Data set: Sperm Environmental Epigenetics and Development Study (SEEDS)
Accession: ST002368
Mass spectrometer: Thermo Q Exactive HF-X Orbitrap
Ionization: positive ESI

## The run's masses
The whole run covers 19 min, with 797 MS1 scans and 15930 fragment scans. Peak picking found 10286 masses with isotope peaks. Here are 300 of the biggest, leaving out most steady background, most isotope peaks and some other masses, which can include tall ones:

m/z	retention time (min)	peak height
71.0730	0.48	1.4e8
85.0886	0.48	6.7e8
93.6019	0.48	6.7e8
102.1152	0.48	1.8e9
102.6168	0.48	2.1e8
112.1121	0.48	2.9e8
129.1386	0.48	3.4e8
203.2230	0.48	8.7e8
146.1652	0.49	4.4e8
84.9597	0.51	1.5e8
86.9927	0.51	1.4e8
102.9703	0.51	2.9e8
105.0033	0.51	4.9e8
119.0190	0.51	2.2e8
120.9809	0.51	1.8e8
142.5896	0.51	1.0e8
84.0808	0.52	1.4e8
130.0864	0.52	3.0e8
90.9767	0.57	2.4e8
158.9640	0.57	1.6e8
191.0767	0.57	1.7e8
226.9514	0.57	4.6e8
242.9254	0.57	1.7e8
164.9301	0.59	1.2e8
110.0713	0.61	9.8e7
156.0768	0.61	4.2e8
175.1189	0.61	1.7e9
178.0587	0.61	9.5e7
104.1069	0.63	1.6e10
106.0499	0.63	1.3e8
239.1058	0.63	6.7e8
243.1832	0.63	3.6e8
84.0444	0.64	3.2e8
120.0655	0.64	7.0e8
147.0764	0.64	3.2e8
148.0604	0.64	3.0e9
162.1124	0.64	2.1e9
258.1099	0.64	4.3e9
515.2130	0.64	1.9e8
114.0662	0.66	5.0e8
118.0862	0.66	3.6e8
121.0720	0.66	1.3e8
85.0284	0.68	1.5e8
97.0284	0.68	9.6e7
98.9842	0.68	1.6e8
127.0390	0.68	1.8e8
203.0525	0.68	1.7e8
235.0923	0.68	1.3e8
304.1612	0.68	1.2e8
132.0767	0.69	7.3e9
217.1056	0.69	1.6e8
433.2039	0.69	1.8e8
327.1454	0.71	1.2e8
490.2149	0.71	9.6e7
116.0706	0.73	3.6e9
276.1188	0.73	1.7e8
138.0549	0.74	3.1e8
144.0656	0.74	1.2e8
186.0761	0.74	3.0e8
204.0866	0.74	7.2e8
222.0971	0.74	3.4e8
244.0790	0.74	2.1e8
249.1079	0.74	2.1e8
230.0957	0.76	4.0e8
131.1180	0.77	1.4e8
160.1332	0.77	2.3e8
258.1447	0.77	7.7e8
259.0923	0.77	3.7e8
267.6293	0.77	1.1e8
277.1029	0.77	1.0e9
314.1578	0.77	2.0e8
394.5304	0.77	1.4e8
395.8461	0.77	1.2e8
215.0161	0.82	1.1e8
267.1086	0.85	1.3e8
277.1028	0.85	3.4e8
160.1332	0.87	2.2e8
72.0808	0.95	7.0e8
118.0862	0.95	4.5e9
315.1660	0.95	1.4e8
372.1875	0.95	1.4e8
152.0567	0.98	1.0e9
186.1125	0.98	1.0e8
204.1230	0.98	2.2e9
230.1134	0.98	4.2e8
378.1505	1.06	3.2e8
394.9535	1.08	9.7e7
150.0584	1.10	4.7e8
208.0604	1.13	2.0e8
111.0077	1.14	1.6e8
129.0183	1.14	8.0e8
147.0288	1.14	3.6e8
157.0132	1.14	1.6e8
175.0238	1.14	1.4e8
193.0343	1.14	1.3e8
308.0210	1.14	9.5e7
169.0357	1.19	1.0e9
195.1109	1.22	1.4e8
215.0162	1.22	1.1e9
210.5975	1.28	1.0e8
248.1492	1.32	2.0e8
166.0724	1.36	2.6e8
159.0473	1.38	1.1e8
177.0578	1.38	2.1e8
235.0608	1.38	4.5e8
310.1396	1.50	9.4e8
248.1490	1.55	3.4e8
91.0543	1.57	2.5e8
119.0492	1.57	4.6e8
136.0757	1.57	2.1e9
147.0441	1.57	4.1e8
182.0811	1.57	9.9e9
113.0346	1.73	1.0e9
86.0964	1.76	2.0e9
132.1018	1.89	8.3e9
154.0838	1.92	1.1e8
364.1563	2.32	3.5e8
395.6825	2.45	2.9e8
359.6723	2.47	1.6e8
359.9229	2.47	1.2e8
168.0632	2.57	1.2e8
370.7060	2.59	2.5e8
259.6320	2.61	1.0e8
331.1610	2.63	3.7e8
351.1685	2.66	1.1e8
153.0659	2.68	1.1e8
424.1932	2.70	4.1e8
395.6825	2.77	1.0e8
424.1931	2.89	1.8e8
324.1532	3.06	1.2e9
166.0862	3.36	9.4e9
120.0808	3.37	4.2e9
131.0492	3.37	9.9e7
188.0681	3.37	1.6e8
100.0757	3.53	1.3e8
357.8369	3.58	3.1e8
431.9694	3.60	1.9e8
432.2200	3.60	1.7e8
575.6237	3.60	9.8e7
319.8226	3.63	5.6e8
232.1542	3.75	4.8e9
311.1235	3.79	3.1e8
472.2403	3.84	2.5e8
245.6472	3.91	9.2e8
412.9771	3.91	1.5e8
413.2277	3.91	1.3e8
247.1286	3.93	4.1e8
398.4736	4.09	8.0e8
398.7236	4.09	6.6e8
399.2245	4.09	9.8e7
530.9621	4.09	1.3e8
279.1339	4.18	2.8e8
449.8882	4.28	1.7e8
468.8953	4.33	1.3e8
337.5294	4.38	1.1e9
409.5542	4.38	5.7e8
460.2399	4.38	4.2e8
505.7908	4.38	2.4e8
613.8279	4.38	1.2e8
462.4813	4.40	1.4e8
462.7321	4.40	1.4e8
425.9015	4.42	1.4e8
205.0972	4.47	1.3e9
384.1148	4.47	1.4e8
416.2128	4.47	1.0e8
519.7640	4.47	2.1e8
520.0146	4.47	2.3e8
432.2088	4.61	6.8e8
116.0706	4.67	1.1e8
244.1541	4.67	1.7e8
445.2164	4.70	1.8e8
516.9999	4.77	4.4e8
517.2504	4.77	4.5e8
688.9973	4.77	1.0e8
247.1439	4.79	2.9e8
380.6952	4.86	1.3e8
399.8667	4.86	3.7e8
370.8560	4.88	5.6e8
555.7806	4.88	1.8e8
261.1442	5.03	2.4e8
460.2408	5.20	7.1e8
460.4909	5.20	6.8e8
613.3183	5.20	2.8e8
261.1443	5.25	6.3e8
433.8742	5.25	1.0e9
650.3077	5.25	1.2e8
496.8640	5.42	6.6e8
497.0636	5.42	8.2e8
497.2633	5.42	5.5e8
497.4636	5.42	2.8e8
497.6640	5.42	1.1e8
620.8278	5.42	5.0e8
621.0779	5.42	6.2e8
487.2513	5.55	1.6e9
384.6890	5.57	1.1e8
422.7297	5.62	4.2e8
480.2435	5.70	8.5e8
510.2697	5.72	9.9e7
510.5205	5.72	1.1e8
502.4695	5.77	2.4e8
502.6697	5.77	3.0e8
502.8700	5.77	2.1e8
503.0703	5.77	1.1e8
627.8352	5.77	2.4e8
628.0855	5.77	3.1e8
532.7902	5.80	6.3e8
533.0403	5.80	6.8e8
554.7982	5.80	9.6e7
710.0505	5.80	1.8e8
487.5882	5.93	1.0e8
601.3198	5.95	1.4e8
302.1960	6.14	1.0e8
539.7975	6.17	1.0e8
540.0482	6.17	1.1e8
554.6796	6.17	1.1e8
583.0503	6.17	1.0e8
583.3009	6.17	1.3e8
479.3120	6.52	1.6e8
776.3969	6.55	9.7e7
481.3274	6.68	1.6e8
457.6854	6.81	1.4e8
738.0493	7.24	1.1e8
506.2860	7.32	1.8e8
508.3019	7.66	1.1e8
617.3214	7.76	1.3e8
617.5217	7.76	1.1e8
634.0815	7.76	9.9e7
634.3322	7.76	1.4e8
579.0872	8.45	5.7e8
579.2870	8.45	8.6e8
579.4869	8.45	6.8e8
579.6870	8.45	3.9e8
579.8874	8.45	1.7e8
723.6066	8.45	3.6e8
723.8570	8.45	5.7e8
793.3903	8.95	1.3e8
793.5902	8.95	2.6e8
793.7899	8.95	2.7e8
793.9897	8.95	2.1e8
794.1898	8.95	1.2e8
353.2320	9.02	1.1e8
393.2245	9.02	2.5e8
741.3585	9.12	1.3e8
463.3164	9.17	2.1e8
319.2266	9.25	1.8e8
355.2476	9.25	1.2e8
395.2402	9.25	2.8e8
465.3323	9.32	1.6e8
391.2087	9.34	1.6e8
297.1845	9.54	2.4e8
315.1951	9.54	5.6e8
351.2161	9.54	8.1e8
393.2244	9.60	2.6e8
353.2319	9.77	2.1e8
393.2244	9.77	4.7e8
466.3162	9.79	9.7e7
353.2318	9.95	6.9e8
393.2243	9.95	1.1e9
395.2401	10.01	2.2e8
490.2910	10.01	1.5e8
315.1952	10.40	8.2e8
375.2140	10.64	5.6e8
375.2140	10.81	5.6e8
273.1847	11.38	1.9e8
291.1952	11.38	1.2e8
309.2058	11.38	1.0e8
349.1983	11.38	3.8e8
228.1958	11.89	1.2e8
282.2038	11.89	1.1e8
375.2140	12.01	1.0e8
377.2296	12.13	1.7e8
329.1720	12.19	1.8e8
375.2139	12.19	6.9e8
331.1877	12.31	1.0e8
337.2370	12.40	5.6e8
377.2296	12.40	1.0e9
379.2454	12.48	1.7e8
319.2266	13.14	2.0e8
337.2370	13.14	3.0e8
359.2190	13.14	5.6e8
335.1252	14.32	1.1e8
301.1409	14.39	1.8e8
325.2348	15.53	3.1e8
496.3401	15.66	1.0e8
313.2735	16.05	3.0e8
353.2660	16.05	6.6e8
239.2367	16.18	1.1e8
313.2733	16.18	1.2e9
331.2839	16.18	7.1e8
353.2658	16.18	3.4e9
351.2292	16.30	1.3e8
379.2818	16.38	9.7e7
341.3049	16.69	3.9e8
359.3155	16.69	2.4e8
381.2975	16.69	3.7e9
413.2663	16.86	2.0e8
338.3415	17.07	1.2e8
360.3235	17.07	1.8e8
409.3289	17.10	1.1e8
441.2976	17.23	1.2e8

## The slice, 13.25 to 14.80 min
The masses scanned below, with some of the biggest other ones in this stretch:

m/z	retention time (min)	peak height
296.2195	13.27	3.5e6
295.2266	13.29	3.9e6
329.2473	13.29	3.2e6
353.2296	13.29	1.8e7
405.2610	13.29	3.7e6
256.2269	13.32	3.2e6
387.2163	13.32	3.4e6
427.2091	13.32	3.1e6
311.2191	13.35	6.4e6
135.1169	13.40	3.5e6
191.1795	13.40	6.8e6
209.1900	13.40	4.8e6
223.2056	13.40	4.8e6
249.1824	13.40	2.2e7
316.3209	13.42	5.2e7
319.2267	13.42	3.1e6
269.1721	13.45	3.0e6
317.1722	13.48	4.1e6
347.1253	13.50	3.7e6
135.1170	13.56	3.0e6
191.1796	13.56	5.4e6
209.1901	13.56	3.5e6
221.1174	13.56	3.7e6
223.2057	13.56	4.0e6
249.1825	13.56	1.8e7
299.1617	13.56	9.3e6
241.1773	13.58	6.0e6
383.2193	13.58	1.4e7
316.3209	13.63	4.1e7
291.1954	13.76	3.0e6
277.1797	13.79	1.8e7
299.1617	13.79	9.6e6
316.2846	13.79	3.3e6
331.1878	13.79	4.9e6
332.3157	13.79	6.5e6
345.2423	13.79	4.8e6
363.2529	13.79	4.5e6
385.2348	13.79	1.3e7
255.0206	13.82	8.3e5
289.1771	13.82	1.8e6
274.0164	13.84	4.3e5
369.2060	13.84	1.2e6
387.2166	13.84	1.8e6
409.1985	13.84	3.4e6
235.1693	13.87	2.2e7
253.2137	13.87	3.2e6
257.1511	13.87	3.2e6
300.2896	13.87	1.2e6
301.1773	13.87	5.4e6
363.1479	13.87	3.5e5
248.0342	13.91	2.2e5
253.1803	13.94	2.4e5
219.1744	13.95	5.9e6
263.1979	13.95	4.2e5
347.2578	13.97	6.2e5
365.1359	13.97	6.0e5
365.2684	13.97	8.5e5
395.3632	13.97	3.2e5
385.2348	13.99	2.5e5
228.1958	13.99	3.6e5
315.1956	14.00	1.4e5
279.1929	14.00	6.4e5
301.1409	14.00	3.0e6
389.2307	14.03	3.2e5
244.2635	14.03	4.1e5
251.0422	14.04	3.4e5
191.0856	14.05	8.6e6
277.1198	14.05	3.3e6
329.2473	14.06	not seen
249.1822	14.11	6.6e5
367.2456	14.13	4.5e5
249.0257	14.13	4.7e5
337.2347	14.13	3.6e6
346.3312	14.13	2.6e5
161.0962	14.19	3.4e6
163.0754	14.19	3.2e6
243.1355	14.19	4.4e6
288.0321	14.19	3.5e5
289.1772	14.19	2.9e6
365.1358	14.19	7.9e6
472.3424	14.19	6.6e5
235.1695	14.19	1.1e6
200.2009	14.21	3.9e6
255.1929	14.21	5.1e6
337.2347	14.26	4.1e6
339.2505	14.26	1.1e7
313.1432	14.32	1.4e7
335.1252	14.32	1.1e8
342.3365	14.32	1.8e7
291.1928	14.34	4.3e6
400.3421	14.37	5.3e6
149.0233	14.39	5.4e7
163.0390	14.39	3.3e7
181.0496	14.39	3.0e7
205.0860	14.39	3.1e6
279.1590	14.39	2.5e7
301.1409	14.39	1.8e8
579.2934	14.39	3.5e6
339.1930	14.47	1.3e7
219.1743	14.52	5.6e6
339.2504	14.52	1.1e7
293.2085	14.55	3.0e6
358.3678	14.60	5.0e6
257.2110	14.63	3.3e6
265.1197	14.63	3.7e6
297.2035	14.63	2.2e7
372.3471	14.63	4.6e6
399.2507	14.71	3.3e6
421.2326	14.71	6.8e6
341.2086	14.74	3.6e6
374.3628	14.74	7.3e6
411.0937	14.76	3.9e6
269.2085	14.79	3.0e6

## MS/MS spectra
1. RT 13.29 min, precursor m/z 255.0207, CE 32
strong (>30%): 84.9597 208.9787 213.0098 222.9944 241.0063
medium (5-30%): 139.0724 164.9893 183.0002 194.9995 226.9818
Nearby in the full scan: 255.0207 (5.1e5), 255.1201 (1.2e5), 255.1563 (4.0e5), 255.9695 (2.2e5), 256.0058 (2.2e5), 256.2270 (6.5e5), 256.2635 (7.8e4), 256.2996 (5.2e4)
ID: Reads as calcium adduct ion (CaC6H15O6S+). (p = 0.57) The spectrum may be mixed.

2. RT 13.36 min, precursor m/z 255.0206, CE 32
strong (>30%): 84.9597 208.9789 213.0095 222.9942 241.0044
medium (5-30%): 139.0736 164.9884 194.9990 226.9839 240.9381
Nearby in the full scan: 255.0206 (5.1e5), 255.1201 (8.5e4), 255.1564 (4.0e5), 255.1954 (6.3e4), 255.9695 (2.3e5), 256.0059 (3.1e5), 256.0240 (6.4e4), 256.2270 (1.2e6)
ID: Reads as calcium adduct ion (CaC6H15O6S+). (p = 0.57) The spectrum may be mixed.

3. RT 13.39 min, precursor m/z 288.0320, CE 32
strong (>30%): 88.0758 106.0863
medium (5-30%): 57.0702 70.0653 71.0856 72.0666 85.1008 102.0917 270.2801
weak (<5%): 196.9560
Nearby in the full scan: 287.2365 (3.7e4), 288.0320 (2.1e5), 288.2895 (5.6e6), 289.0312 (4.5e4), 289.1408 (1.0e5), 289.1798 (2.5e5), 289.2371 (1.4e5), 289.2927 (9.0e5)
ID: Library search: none. Formula: undetermined. Low-mass fragments fit 85.1008 C6H13+, 71.0856 C5H11+, 70.0653 C4H8N+, 57.0702 C4H9+. The spectrum may be mixed.

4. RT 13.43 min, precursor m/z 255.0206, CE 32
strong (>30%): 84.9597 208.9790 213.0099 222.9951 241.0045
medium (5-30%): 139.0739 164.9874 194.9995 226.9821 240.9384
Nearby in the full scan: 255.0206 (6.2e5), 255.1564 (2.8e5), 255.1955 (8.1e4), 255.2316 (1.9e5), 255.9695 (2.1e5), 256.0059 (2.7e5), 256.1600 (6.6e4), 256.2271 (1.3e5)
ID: Reads as calcium adduct ion (CaC6H15O6S+). (p = 0.57) The spectrum may be mixed.

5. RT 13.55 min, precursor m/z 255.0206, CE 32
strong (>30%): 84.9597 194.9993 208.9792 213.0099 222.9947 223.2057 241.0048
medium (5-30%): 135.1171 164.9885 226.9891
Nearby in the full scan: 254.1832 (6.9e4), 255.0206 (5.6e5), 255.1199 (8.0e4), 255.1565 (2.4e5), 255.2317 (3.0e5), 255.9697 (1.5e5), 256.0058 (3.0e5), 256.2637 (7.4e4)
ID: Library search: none. Formula: undetermined. Losses from the precursor: CH4O to 222.9947, C2H2O to 213.0099, C2H6O to 208.9792, C2H4O2 to 194.9993. The spectrum may be mixed.

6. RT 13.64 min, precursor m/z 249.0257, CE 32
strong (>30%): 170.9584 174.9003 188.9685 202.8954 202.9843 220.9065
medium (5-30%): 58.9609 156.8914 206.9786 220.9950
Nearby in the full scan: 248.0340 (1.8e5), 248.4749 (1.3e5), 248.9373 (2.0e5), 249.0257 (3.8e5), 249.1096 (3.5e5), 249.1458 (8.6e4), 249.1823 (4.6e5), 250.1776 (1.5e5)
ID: Reads as inorganic or metal-containing ion. (p = 0.80) The spectrum may be mixed.

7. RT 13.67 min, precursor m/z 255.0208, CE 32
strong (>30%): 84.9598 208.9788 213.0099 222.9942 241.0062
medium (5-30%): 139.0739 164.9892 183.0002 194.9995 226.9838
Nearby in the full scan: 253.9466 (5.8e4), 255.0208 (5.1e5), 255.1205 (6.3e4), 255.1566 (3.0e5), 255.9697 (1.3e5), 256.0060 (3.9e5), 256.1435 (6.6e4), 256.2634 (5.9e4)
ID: Reads as calcium adduct ion (CaC6H15O6S+). (p = 0.57)

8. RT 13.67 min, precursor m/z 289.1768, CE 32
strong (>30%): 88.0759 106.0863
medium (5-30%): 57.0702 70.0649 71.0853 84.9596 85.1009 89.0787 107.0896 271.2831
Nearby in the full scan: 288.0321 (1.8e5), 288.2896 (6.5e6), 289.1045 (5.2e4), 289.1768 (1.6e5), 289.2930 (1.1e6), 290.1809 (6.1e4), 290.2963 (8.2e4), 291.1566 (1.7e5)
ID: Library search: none. Formula: undetermined. Low-mass fragments fit 106.0863 C4H12NO2+, 88.0759 C4H10NO+, 85.1009 C6H13+, 71.0853 C5H11+, 70.0649 C4H8N+, 57.0702 C4H9+. The spectrum may be mixed.

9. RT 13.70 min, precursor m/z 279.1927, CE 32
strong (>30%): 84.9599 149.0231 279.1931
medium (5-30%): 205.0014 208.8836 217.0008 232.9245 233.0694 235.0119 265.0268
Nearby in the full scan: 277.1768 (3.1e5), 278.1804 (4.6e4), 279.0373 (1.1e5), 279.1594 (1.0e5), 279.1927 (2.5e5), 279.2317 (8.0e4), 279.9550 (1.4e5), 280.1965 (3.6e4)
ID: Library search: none. Formula: undetermined. The spectrum may be mixed.

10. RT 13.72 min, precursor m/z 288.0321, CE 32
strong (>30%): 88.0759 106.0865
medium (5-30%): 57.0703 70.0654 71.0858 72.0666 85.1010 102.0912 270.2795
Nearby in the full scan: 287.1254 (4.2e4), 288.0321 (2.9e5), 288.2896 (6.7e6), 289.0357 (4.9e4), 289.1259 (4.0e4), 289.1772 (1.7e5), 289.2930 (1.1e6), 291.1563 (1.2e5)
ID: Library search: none. Formula: undetermined. Low-mass fragments fit 85.1010 C6H13+, 71.0858 C5H11+, 70.0654 C4H8N+, 57.0703 C4H9+. The spectrum may be mixed.

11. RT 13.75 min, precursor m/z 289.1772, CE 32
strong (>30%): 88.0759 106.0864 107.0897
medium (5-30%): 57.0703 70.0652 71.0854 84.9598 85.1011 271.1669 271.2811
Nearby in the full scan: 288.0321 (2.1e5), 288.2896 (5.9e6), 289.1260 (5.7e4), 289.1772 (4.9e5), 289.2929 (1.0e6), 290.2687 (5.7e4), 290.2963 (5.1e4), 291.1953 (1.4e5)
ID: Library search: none. Formula: undetermined. Low-mass fragments fit 106.0864 C4H12NO2+, 88.0759 C4H10NO+, 85.1011 C6H13+, 71.0854 C5H11+, 70.0652 C4H8N+, 57.0703 C4H9+. The spectrum may be mixed.

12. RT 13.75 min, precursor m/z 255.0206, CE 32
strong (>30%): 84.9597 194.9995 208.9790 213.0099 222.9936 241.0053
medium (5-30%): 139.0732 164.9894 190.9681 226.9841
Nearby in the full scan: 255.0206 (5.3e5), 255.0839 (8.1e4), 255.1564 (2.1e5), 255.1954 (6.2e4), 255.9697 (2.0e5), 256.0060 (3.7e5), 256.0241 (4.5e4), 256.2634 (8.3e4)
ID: Reads as calcium adduct ion (CaC6H15O6S+). (p = 0.57)

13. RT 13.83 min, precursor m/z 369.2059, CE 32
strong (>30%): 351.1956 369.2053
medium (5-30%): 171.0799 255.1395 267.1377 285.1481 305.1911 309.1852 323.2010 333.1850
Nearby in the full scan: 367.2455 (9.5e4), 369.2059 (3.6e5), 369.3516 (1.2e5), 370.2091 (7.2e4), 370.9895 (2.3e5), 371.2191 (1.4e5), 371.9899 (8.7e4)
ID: Ion formula C23H29O4+; adduct and structure open. (p = 0.96).
Assigned peaks: 369.2053: C23H29O4+ precursor | 351.1956: C23H27O3+ (loss of H2O) | 333.1850: C23H25O2+ (loss of 2 H2O) | 323.2010: C22H27O2+ (loss of CH2O2) | 309.1852: C21H25O2+ (loss of C2H4O2) | 305.1911: C22H25O+ (loss of CH2O2 + H2O) | 285.1481: C18H21O3+ (loss of C5H8O) | 267.1377: C18H19O2+ | 171.0799: C12H11O+

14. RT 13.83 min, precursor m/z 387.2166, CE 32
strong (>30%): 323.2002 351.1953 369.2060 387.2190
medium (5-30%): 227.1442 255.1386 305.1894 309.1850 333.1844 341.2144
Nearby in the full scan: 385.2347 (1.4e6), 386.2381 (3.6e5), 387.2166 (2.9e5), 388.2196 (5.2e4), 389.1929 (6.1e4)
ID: Ion formula C23H31O5+; adduct and structure open. (p = 1.00).
Assigned peaks: 387.2190: C23H31O5+ precursor | 369.2060: C23H29O4+ (loss of H2O) | 351.1953: C23H27O3+ (loss of 2 H2O) | 333.1844: C23H25O2+ (loss of 3 H2O) | 323.2002: C22H27O2+ (loss of CH2O2 + H2O) | 309.1850: C21H25O2+ (loss of C2H6O3) | 305.1894: C22H25O+ | 255.1386: C17H19O2+

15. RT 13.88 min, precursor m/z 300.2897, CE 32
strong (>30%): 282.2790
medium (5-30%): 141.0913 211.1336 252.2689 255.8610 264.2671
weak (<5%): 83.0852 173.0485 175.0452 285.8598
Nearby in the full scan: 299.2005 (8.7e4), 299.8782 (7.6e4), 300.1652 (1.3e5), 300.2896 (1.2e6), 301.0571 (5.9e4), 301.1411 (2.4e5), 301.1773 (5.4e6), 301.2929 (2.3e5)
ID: Likely formula C18H37NO2 ([M+H]+, ion C18H38NO2+). (p = 0.93).
Assigned peaks: 282.2790: C18H36NO+ (loss of H2O) | 252.2689: C17H34N+ (loss of CH4O2) | 141.0913: C8H13O2+

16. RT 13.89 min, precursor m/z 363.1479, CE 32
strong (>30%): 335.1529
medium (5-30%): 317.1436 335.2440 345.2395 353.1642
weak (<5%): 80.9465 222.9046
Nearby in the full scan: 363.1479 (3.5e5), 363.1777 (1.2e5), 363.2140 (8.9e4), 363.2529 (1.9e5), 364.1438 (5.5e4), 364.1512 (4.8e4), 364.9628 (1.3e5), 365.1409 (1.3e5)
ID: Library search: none. Tentative formulas, best first: C17H23N4O3S+ 0.11. Losses from the precursor: CO to 335.1529. The spectrum may be mixed.

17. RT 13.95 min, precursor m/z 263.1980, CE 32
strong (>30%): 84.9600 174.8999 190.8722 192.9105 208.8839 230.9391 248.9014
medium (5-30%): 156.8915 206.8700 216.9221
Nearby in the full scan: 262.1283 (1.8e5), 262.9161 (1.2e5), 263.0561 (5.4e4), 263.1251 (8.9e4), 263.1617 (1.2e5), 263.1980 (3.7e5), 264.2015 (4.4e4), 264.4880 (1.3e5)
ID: Reads as inorganic or metal-containing ion. (p = 0.80) The spectrum may be mixed.

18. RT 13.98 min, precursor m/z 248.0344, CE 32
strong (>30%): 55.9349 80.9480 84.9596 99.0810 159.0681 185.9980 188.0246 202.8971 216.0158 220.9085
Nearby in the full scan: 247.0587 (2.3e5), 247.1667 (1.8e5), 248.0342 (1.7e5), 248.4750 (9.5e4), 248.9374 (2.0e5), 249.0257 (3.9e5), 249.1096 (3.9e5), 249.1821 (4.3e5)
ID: Reads as inorganic or metal-containing ion. (p = 0.80) The spectrum may be mixed.

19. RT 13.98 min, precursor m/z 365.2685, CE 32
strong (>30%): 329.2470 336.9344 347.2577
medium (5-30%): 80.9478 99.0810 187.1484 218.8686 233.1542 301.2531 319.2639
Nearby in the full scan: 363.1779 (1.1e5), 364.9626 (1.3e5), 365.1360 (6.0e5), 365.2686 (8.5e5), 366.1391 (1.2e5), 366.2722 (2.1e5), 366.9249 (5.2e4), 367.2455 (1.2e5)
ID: Ion formula C22H37O4+; adduct and structure open. (p = 0.99).
Assigned peaks: 347.2577: C22H35O3+ (loss of H2O) | 329.2470: C22H33O2+ (loss of 2 H2O) | 319.2639: C21H35O2+ (loss of CH2O2) | 301.2531: C21H33O+ (loss of CH2O2 + H2O) | 233.1542: C15H21O2+ | 187.1484: C14H19+ | 99.0810: C6H11O+

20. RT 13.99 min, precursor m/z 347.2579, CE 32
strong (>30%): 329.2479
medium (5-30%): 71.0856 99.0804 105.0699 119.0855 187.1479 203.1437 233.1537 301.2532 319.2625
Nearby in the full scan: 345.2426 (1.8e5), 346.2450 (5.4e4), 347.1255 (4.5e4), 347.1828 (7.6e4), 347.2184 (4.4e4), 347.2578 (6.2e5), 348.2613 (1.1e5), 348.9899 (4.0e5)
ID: Ion formula C22H35O3+; adduct and structure open. (p = 0.98).
Assigned peaks: 329.2479: C22H33O2+ (loss of H2O) | 319.2625: C21H35O2+ (loss of CO) | 301.2532: C21H33O+ (loss of CH2O2) | 233.1537: C15H21O2+ | 203.1437: C14H19O+ | 187.1479: C14H19+ | 119.0855: C9H11+ | 105.0699: C8H9+ | 99.0804: C6H11O+ | 71.0856: C5H11+

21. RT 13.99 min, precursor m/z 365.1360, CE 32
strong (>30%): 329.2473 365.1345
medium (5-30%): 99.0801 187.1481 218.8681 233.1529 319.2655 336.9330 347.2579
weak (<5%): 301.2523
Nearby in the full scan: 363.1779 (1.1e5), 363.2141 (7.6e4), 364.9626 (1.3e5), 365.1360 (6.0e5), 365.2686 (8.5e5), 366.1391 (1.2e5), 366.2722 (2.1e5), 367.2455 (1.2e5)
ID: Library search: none. Formula: undetermined. The spectrum may be mixed.

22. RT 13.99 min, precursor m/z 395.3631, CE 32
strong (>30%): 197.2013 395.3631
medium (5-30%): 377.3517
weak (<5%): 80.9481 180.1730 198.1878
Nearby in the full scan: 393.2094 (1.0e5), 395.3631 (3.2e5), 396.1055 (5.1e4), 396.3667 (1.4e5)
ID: Tentative composition C24H47N2O2+. (p = 0.78).
Assigned peaks: 395.3631: C24H47N2O2+ precursor | 377.3517: C24H45N2O+ (loss of H2O) | 197.2013: C12H25N2+
Ranked candidates for C24H46N2O2 [M+H]+: 1,14-diazacyclohexacosane-2,15-dione, O=C1CCCCCCCCCCCNC(=O)CCCCCCCCCCCN1 (0.35) | not listed (0.65)

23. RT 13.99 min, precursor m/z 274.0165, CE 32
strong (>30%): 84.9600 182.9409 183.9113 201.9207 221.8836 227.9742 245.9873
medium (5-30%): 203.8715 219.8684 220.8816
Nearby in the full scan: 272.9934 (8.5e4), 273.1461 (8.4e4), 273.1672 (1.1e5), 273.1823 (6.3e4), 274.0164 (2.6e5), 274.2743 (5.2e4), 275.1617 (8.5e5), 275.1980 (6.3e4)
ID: Reads as inorganic or metal-containing ion. (p = 0.80)

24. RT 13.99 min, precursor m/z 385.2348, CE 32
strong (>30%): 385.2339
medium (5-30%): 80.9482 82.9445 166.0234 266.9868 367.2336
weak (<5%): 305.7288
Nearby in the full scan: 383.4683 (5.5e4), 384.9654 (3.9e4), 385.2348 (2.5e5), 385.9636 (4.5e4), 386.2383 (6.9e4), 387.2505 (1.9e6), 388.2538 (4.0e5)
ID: Tentative composition C22H34NaO4+. This ion alone may not settle the call.

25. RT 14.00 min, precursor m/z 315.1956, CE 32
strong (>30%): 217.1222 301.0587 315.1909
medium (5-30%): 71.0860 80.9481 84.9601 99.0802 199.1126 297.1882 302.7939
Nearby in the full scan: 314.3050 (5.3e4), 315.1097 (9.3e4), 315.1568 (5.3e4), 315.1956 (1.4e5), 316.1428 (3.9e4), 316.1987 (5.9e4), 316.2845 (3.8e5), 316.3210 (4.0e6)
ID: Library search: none. Formula: undetermined. Low-mass fragments fit 99.0802 C6H11O+, 71.0860 C5H11+. The spectrum may be mixed.

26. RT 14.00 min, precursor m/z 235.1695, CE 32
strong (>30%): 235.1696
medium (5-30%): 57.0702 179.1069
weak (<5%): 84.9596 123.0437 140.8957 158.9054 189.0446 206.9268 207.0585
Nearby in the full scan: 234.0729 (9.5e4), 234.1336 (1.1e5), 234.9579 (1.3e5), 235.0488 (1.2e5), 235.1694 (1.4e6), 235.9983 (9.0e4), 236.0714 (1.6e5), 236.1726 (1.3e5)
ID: Ion formula C15H23O2+; adduct and structure open. This scan alone may not settle the call. (p = 0.98).
Assigned peaks: 235.1696: C15H23O2+ precursor | 179.1069: C11H15O2+ (loss of C4H8) | 123.0437: C7H7O2+ | 57.0702: C4H9+
Ranked candidates for C15H22O2 [M+H]+: Petasol, C=C(C)C1CC2(C)C(=CC1=O)CCC(O)C2C (0.13) | 3,5-Ditert-butyl-4-hydroxybenzaldehyde, CC(C)(C)c1cc(C=O)cc(C(C)(C)C)c1O (0.05) | not listed (0.82)

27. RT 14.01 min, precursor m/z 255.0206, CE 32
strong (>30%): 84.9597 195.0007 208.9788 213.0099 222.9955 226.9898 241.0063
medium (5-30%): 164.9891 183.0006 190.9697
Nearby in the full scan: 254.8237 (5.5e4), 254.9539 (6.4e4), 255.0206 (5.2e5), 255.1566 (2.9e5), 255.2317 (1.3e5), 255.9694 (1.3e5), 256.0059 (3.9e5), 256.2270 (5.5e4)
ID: Reads as calcium adduct ion (CaC6H15O6S+). (p = 0.57) The spectrum may be mixed.

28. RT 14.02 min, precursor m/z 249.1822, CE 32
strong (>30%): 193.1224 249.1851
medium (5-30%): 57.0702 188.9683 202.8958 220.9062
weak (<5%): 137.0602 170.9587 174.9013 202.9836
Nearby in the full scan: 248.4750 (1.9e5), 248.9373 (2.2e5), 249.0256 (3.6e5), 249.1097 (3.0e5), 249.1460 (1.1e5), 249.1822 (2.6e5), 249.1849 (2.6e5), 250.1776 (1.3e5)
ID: Reads as inorganic or metal-containing ion. (p = 0.80) The spectrum may be mixed.

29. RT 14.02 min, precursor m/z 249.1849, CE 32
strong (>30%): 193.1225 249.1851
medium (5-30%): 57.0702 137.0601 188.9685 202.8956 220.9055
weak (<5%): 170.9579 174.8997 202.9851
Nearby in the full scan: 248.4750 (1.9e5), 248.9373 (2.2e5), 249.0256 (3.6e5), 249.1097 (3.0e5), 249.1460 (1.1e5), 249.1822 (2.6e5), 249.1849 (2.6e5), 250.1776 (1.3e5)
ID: Likely 3',5'-Bis(tert-butyl)-4'-hydroxyacetophenone, CC(=O)c1cc(C(C)(C)C)c(O)c(C(C)(C)C)c1 (C16H24O2, [M+H]+). (p = 0.72) The spectrum may be mixed.
Assigned peaks: 249.1851: C16H25O2+ precursor | 193.1225: C12H17O2+ (*c1cc(C(C)=O)cc(C(C)(C)C)c1O) | 137.0601: C8H9O2+ | 57.0702: C4H9+ (*C(C)(C)C)
Ranked candidates for C16H24O2 [M+H]+: 3',5'-Bis(tert-butyl)-4'-hydroxyacetophenone, CC(=O)c1cc(C(C)(C)C)c(O)c(C(C)(C)C)c1 (0.72) | not listed (0.28)

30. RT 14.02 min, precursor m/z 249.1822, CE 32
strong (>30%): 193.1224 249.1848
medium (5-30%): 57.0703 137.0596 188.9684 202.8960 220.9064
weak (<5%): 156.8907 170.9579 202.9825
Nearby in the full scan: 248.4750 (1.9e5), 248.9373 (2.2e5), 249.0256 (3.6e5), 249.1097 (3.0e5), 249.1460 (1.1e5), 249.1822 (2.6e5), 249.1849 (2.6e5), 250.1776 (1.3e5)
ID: Reads as inorganic or metal-containing ion. This scan alone may not settle the call. (p = 0.78) The spectrum may be mixed.

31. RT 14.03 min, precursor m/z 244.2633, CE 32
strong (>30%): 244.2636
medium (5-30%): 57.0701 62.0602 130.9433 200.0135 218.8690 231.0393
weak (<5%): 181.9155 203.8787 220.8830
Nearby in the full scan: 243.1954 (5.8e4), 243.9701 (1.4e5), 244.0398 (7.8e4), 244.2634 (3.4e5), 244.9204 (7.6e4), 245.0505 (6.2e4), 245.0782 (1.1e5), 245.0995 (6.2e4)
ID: Likely formula C15H33NO ([M+H]+, ion C15H34NO+).

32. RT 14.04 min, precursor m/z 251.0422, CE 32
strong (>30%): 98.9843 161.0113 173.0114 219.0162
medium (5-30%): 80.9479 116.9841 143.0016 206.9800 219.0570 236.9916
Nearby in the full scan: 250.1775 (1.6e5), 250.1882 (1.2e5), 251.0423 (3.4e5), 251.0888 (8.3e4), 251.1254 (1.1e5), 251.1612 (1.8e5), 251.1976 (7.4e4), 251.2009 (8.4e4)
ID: Reads as metal adduct ion. (p = 0.53) The spectrum may be mixed.

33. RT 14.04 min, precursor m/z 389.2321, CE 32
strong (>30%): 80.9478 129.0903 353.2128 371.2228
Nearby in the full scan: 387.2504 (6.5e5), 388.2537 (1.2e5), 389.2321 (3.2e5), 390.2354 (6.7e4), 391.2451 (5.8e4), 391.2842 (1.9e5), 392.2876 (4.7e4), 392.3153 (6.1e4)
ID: Ion formula C23H33O5+; adduct and structure open.

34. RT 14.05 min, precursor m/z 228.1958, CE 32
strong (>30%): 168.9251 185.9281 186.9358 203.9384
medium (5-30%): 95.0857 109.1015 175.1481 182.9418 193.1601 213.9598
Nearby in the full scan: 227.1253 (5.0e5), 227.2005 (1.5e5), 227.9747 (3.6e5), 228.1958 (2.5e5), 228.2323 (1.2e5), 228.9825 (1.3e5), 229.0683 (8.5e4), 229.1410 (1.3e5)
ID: Tentative composition C13H26NO2+. This spectrum alone may not be enough to confirm it. Much of the strong signal is not assigned to this ion. The spectrum may be mixed.

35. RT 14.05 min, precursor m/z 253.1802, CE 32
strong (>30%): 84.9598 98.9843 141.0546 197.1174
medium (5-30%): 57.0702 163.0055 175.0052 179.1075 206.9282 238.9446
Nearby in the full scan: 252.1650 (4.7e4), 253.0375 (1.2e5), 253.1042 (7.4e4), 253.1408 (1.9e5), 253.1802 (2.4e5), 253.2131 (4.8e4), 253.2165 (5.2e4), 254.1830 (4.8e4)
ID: Tentative composition C15H25O3+. The spectrum may be mixed.

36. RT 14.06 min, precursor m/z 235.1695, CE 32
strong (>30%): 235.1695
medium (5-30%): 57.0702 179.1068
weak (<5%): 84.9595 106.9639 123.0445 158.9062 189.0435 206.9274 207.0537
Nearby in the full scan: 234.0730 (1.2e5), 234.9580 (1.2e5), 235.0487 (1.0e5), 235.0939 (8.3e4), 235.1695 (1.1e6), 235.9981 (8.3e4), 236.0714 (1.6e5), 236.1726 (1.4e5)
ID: Ion formula C15H23O2+; adduct and structure open. This scan alone may not settle the call. (p = 0.98).
Assigned peaks: 235.1695: C15H23O2+ precursor | 179.1068: C11H15O2+ (loss of C4H8) | 123.0445: C7H7O2+ | 57.0702: C4H9+
Ranked candidates for C15H22O2 [M+H]+: Petasol, C=C(C)C1CC2(C)C(=CC1=O)CCC(O)C2C (0.13) | 3,5-Ditert-butyl-4-hydroxybenzaldehyde, CC(C)(C)c1cc(C=O)cc(C(C)(C)C)c1O (0.05) | not listed (0.82)

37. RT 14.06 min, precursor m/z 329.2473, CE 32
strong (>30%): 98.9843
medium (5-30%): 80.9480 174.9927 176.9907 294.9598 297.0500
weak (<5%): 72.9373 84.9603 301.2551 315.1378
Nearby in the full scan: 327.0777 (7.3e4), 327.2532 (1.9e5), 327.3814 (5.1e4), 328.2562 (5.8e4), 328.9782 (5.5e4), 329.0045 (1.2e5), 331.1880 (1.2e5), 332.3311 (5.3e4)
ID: Ion formula C22H33O2+; adduct and structure open. This scan alone may not settle the call. Much of the strong signal is not assigned to this ion.

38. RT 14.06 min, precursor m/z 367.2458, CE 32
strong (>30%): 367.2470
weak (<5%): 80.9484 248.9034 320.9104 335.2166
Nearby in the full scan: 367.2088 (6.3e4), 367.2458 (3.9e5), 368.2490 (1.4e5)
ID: Tentative composition C19H36NaO5+. This ion alone may not settle the call.

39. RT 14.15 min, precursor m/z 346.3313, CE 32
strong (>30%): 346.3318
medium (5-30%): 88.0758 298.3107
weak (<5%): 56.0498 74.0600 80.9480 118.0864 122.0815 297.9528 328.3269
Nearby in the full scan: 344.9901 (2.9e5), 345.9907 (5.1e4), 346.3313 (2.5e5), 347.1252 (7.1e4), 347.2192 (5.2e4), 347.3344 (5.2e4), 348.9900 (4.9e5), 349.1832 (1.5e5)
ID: Ion formula C20H44NO3+; adduct and structure open. (p = 0.98). Class: Organonitrogen compounds.
Assigned peaks: 346.3318: C20H44NO3+ precursor | 298.3107: C19H40NO+ (loss of CH4O2) | 122.0815: C4H12NO3+ | 118.0864: C5H12NO2+ | 88.0758: C4H10NO+ | 74.0600: C3H8NO+ | 56.0498: C3H6N+

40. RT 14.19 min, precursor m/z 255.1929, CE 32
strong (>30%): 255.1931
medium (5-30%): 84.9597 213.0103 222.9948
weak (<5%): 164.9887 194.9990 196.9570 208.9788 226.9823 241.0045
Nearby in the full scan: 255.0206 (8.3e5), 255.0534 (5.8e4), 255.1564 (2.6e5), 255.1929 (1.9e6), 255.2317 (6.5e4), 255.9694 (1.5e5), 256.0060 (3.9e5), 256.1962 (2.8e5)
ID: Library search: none. Formula: undetermined.

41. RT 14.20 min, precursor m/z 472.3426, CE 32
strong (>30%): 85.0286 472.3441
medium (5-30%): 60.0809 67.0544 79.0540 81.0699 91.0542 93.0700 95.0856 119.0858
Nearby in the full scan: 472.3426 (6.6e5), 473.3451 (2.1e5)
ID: Ion formula C29H46NO4+; adduct and structure open. (p = 1.00). Class: Fatty Acyls.
Assigned peaks: 472.3441: C29H46NO4+ precursor | 119.0858: C9H11+ | 95.0856: C7H11+ | 93.0700: C7H9+ | 91.0542: C7H7+ | 85.0286: C4H5O2+ | 81.0699: C6H9+ | 79.0540: C6H7+ | 67.0544: C5H7+ | 60.0809: C3H10N+

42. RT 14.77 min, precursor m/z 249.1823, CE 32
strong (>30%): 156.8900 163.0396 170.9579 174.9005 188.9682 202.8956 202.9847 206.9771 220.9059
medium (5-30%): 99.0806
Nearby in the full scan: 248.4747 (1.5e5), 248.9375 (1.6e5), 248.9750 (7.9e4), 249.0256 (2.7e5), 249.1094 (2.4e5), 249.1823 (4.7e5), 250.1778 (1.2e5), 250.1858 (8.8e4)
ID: Reads as inorganic or metal-containing ion. (p = 0.80) The spectrum may be mixed.

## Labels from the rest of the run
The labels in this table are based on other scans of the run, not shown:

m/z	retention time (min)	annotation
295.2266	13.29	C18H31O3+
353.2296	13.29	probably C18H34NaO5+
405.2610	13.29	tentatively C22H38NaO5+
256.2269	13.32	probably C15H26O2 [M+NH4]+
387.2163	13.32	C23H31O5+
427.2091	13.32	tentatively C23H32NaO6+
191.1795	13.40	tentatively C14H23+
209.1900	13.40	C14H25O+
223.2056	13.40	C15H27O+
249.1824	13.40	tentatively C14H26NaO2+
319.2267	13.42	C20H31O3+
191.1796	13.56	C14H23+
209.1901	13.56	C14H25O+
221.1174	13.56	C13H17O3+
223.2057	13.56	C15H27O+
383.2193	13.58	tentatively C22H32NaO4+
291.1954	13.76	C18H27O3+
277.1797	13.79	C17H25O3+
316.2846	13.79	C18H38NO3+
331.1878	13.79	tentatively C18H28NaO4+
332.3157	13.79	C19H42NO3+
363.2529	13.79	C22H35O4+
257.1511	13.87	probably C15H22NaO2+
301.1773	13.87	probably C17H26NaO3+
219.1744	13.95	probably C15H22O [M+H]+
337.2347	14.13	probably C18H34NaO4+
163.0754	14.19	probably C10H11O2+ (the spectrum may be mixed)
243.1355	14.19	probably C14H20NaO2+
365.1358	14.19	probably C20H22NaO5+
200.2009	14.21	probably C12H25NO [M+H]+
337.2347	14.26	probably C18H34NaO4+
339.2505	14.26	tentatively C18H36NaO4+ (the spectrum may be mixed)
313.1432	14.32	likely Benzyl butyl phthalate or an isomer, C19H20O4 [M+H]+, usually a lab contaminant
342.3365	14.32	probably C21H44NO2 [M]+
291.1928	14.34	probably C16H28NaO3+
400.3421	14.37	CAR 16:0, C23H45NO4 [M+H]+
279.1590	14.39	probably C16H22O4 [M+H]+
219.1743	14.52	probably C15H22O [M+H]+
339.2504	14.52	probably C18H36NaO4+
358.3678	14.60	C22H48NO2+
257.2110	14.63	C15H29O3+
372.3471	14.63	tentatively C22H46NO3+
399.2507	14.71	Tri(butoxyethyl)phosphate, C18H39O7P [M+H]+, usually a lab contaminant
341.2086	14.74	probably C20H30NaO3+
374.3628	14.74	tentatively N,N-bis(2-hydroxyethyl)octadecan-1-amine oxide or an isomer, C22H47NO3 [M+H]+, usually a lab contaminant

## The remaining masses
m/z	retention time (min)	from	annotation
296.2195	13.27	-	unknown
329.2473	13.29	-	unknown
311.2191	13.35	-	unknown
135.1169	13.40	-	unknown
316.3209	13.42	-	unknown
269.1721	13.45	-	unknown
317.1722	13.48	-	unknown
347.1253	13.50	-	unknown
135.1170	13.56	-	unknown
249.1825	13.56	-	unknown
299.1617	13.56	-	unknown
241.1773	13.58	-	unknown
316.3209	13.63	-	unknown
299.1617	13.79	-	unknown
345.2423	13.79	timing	probably [M+H-H2O]+ of the molecule that gives 363.2529 (C22H34O4)
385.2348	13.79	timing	probably [M+Na]+ of the molecule that gives 363.2529 (C22H34O4)
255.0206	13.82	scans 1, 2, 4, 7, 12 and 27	probably a calcium adduct ion
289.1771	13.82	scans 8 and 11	unknown
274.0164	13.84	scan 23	probably an inorganic or metal-containing ion
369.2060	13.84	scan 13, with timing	probably [M+H-H2O]+ of the molecule that gives 387.2166 (C23H30O5)
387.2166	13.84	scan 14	C23H31O5+, which with 409.1985 and 369.2060 fits [M+H]+ of C23H30O5
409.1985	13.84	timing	probably [M+Na]+ of the molecule that gives 387.2166 (C23H30O5)
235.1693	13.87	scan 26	probably C15H23O2+
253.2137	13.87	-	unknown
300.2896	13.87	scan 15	probably C18H37NO2 [M+H]+
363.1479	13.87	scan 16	unknown
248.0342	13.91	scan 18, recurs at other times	probably an inorganic or metal-containing ion (perhaps background, or a peak's tail)
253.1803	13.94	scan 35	tentatively C15H25O3+ (the spectrum may be mixed)
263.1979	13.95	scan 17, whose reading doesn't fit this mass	unknown
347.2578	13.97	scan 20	C22H35O3+
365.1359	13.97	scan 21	unknown
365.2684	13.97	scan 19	C22H37O4+
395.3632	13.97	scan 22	tentatively C24H47N2O2+
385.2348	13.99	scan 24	tentatively C22H34NaO4+
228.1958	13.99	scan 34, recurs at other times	tentatively C13H26NO2+ (the spectrum may be mixed) (perhaps background, or a peak's tail)
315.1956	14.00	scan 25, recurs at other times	unknown (perhaps background, or a peak's tail)
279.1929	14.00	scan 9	unknown
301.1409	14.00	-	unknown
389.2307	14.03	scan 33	probably C23H33O5+
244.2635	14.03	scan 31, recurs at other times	probably C15H33NO [M+H]+ (perhaps background, or a peak's tail)
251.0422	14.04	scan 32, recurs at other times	probably a metal adduct ion (perhaps background, or a peak's tail)
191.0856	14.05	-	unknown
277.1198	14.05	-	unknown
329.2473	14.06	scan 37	probably C22H33O2+ (the spectrum may be mixed) (not in the survey scan, so doubtful)
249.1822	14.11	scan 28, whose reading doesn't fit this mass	unknown
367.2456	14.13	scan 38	tentatively C19H36NaO5+
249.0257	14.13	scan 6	probably an inorganic or metal-containing ion
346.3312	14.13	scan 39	C20H44NO3+
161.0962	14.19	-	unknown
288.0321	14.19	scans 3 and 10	unknown
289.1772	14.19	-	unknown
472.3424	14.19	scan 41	C29H46NO4+
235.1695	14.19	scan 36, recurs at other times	probably C15H23O2+ (perhaps background, or a peak's tail)
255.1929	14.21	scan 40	unknown
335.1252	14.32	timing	probably [M+Na]+ of the molecule that gives 313.1432 (likely Benzyl butyl phthalate or an isomer), usually a lab contaminant
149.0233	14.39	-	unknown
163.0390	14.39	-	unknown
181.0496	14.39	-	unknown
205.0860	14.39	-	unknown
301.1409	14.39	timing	probably [M+Na]+ of the molecule that gives 279.1590 (C16H22O4)
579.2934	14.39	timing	probably [2M+Na]+ of the molecule that gives 279.1590 (C16H22O4)
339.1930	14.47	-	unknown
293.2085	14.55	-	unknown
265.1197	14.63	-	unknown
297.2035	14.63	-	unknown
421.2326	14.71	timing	probably [M+Na]+ of the molecule that gives 399.2507 (Tri(butoxyethyl)phosphate), usually a lab contaminant
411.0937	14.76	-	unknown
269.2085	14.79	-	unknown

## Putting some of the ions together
- At 13.79 min, 3 masses probably come from one molecule, C22H34O4: 363.2529 [M+H]+, 385.2348 [M+Na]+ and 345.2423 [M+H-H2O]+.
- At 13.84 min, 3 masses probably come from one molecule, C23H30O5: 387.2166 [M+H]+, 409.1985 [M+Na]+ and 369.2060 [M+H-H2O]+.
- At 14.32 min, 2 masses probably come from one molecule, likely Benzyl butyl phthalate or an isomer (C19H20O4), usually a lab contaminant: 313.1432 [M+H]+ and 335.1252 [M+Na]+.
- At 14.39 min, 3 masses probably come from one molecule, C16H22O4: 279.1590 [M+H]+, 301.1409 [M+Na]+ and 579.2934 [2M+Na]+.
- At 14.71 min, 2 masses probably come from one molecule, Tri(butoxyethyl)phosphate (C18H39O7P), usually a lab contaminant: 399.2507 [M+H]+ and 421.2326 [M+Na]+.